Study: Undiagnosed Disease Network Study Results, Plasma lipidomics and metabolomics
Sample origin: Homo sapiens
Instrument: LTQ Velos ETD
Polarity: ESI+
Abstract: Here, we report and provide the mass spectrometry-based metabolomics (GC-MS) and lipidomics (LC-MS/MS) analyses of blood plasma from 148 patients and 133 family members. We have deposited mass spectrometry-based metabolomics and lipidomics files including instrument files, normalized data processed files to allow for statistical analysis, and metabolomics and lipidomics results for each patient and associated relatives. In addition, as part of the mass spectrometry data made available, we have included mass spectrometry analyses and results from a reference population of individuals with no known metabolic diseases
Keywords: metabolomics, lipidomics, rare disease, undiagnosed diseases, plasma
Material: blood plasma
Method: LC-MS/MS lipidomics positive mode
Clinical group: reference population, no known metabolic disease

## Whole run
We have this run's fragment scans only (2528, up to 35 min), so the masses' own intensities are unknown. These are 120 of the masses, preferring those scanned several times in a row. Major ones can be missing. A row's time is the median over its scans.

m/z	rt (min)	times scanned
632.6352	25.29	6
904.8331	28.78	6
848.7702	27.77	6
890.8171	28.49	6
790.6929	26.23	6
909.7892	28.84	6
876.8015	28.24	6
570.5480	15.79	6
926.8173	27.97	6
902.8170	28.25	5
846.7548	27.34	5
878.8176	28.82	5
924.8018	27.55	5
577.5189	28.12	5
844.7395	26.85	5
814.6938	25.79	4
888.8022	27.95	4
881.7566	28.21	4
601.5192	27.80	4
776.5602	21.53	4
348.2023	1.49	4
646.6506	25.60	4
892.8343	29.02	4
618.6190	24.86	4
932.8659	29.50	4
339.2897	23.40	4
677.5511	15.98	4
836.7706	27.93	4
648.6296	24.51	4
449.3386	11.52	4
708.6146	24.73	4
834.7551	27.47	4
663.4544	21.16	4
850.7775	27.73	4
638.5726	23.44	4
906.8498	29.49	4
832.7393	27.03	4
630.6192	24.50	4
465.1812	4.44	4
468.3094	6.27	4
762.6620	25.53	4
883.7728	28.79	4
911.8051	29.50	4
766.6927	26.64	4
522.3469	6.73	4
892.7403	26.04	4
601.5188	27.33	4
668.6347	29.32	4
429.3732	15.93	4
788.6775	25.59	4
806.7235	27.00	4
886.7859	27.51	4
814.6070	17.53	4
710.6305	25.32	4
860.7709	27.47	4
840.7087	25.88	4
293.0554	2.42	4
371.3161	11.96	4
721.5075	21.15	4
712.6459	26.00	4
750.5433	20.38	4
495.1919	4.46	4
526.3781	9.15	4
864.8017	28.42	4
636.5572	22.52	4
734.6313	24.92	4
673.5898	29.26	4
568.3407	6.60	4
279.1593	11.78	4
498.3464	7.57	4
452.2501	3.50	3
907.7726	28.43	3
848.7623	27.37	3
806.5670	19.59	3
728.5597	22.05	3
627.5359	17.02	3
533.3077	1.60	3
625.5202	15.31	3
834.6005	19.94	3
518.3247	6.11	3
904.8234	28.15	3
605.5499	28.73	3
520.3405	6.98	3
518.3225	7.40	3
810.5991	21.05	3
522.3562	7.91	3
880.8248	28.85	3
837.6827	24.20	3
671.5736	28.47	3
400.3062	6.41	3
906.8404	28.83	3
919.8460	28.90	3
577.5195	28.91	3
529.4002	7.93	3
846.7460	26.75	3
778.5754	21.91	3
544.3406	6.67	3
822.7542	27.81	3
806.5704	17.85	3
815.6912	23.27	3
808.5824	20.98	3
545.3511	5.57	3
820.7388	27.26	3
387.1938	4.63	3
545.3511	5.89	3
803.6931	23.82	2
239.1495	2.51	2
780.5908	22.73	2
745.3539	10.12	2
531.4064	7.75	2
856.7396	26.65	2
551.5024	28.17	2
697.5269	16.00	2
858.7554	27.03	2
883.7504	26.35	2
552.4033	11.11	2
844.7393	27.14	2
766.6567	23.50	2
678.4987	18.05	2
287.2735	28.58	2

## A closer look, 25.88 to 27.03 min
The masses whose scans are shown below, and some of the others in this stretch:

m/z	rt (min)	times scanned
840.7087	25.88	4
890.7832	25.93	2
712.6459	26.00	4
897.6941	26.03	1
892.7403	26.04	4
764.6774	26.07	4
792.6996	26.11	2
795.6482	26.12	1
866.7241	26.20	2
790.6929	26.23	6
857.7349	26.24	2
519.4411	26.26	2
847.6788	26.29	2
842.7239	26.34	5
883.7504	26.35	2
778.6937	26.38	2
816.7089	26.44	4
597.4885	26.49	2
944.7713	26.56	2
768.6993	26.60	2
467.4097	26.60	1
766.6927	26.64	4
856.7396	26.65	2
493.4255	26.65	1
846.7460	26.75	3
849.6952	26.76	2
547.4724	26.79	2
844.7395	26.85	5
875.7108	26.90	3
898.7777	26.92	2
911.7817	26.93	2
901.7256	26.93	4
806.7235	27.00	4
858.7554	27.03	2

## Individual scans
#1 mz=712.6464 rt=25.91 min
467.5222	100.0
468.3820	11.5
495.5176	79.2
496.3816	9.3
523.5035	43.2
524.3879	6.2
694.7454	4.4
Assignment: The ion is C43H86NO6+. This scan alone may not settle the call.

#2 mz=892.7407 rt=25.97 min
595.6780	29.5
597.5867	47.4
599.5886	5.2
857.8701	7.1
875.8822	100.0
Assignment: Ion formula probably C57H98NO6+. This scan alone may not settle the call. Some main peaks are unassigned, so the spectrum may be mixed.

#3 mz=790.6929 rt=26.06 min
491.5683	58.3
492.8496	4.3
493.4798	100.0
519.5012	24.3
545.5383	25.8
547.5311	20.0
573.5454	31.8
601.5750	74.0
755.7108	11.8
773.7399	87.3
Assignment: The ion is C49H92NO6+. This scan alone may not settle the call.

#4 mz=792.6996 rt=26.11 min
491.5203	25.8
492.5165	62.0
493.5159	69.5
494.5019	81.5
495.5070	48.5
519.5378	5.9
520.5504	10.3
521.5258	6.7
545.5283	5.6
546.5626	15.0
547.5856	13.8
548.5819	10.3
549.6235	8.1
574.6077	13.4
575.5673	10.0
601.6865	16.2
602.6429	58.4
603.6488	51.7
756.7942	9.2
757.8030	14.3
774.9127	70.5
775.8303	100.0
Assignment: Ion formula probably C49H92NO6+. What was isolated is the M+2 isotope of that ion.

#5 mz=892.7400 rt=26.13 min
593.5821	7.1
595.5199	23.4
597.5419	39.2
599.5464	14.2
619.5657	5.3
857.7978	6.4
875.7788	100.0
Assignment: Ion formula probably C57H98NO6+. Some main peaks are unassigned, so the spectrum may be mixed.

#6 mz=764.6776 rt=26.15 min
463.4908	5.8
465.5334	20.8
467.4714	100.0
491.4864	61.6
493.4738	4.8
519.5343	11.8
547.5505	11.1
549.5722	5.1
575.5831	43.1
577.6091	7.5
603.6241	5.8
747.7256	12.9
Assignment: Ion formula probably C47H90NO6+.

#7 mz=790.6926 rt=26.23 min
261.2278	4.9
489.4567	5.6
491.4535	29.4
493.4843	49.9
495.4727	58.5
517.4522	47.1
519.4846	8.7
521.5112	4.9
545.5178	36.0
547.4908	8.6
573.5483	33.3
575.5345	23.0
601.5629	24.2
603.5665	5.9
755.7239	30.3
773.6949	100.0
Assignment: Ion formula probably C49H92NO6+.

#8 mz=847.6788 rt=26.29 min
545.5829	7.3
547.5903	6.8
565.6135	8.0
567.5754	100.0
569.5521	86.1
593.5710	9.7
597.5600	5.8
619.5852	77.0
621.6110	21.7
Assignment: The ion is C53H92NaO6+. This scan alone may not settle the call.

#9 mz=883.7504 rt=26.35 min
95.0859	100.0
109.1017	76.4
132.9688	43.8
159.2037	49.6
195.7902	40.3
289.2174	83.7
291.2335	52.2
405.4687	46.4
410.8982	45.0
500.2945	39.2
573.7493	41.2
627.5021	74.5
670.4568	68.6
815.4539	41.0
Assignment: Ion formula probably C55H99N2O6+. This ion alone may not settle the call.

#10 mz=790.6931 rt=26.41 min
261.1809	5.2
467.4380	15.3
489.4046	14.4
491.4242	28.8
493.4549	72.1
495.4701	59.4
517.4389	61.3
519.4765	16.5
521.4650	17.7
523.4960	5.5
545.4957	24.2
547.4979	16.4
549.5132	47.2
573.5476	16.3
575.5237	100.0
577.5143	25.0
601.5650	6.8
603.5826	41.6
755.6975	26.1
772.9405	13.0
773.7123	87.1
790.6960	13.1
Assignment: Ion formula probably C49H92NO6+. Some main peaks are unassigned, so the spectrum may be mixed.

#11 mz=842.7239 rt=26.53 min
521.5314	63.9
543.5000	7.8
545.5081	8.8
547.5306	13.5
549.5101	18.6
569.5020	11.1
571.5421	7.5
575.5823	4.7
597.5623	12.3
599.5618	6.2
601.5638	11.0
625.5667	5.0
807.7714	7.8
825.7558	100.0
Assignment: Ion formula probably C53H96NO6+.

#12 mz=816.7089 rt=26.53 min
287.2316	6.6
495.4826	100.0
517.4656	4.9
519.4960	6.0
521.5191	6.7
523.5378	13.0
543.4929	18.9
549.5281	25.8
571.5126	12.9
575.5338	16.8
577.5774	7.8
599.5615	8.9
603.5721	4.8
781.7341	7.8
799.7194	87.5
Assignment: Ion formula probably C51H94NO6+.

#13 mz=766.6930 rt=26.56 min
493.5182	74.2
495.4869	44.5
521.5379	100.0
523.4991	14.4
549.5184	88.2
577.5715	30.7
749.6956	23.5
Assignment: The ion is C47H92NO6+. This scan alone may not settle the call.

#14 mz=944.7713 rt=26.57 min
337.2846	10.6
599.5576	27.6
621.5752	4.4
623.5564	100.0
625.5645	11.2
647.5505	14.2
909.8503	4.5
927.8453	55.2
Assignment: Likely formula C61H98O6 ([M+NH4]+, ion C61H102NO6+). Estimated probability 0.82.
Annotated peaks: 599.5576 C44H71+; 623.5564 C46H71+; 647.5505 C40H73NO5+•

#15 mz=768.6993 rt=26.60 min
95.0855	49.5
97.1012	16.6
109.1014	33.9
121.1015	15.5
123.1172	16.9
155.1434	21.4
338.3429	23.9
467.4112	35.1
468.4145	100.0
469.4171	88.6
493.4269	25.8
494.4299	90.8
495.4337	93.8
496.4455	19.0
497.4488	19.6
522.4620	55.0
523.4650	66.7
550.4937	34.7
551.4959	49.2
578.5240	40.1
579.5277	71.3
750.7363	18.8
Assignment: Ion formula probably C47H92NO6+. What was isolated is the M+2 isotope of that ion.

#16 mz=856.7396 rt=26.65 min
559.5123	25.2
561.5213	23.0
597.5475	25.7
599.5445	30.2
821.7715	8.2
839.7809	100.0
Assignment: Ion formula probably C54H98NO6+.

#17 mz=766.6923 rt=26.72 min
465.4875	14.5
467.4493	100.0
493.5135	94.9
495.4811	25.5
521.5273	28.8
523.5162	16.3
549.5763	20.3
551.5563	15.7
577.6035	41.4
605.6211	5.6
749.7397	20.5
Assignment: The ion is C47H92NO6+. This scan alone may not settle the call.

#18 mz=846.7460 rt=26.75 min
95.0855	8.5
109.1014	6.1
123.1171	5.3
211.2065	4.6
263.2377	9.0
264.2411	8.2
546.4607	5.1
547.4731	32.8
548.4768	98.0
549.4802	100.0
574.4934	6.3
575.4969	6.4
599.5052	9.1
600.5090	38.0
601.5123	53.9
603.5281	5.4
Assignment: The ion is C53H98NO6+. What was isolated is the M+2 isotope of that ion.

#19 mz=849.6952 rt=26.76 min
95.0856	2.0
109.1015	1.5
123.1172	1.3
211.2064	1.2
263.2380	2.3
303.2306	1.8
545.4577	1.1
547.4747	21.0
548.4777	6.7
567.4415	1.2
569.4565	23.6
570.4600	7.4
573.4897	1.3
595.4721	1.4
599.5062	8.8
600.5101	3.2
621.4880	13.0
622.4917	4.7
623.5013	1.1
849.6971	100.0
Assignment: Ion formula probably C53H94NaO6+.
Annotated peaks: 95.0856 C7H11+; 109.1015 C8H13+; 123.1172 C9H15+; 211.2064 C14H27O+; 263.2380 C18H31O+; 303.2306 C18H32NaO2+; 545.4577 C35H61O4+; 547.4747 C35H63O4+; 573.4897 C37H65O4+; 599.5062 C39H67O4+; 621.4880 C39H66NaO4+; 623.5013 C39H68NaO4+; 849.6971 C53H94NaO6+ precursor

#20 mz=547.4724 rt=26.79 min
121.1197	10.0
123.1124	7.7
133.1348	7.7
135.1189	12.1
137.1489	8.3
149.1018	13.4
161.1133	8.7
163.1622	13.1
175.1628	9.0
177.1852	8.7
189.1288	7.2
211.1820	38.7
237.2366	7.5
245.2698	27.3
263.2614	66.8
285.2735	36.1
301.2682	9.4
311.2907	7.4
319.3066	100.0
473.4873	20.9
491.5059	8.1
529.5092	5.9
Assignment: The ion is C35H63O4+. This scan alone may not settle the call.

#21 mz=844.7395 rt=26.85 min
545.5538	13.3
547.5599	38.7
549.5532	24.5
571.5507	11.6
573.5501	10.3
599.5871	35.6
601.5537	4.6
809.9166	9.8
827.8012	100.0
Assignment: Ion formula probably C53H98NO6+. Some main peaks are unassigned, so the spectrum may be mixed.

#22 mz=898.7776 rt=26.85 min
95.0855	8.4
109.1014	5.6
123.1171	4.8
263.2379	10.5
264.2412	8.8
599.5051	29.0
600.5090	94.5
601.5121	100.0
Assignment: The ion is C57H102NO6+. What was isolated is the M+2 isotope of that ion.

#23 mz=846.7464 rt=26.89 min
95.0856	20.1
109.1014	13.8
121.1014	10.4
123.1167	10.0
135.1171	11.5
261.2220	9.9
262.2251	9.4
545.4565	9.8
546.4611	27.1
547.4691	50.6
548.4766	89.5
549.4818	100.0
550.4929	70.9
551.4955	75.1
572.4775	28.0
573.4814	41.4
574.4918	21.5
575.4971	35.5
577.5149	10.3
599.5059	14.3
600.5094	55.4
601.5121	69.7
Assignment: Ion formula probably C53H98NO6+. What was isolated is the M+2 isotope of that ion.

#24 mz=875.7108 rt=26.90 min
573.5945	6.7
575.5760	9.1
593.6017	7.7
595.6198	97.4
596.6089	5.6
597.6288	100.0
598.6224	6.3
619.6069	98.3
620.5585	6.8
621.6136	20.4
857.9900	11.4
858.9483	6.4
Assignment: The ion is C55H96NaO6+. This scan alone may not settle the call.

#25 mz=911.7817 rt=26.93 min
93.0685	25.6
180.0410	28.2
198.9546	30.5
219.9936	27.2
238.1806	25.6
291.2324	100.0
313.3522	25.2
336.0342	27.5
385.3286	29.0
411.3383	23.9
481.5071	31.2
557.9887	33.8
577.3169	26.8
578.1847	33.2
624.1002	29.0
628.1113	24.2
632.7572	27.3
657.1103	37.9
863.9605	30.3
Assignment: Ion formula probably C57H103N2O6+. This ion alone may not settle the call.

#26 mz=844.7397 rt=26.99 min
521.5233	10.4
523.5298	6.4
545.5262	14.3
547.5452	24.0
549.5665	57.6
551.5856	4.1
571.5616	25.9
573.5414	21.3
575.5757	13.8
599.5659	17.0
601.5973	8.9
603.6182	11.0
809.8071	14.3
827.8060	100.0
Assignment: Ion formula probably C53H98NO6+.

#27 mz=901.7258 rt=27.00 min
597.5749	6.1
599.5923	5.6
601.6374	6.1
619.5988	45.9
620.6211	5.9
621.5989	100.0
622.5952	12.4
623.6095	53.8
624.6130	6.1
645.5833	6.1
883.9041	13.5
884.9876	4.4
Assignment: Likely formula C57H98O6 ([M+Na]+, ion C57H98NaO6+). This scan alone may not settle the call. Estimated probability 0.92.
Annotated peaks: 619.5988 C39H80NaO3+; 621.5989 C44H77O+; 623.6095 C42H80NaO+; 645.5833 C42H77O4+

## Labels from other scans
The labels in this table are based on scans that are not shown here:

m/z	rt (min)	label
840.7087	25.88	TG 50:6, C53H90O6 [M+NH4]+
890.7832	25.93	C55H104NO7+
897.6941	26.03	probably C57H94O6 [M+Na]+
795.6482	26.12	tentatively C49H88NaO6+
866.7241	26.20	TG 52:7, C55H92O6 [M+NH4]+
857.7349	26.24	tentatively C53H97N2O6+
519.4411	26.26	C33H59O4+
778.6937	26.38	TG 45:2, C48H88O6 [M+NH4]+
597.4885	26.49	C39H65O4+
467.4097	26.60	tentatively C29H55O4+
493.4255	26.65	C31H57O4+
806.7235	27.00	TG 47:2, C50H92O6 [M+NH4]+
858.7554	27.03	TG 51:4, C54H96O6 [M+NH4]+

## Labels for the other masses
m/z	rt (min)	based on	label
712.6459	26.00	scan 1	probably C43H86NO6+
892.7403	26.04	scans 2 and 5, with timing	probably [M+NH4]+ of the molecule that gives 897.6941 (C57H94O6)
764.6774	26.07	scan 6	tentatively C47H90NO6+
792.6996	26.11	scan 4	perhaps an isotope peak of C49H92NO6+
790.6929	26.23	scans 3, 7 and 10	probably C49H92NO6+
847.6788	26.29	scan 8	probably C53H92NaO6+
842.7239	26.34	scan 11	tentatively C53H96NO6+
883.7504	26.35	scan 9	tentatively C55H99N2O6+
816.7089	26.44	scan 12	tentatively C51H94NO6+
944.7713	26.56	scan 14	probably C61H98O6 [M+NH4]+
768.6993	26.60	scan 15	perhaps an isotope peak of C47H92NO6+
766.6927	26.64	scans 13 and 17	probably C47H92NO6+
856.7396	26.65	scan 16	tentatively C54H98NO6+
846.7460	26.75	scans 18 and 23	perhaps an isotope peak of C53H98NO6+
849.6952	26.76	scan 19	tentatively C53H94NaO6+
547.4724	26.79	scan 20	probably C35H63O4+
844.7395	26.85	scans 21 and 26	tentatively C53H98NO6+ (the spectrum may be mixed)
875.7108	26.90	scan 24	probably C55H96NaO6+
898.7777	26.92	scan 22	perhaps an isotope peak of C57H102NO6+
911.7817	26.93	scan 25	tentatively C57H103N2O6+
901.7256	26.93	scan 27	probably C57H98O6 [M+Na]+

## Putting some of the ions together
- At 26.03 min, 2 masses probably come from one molecule, C57H94O6: 897.6941 [M+Na]+ and 892.7403 [M+NH4]+.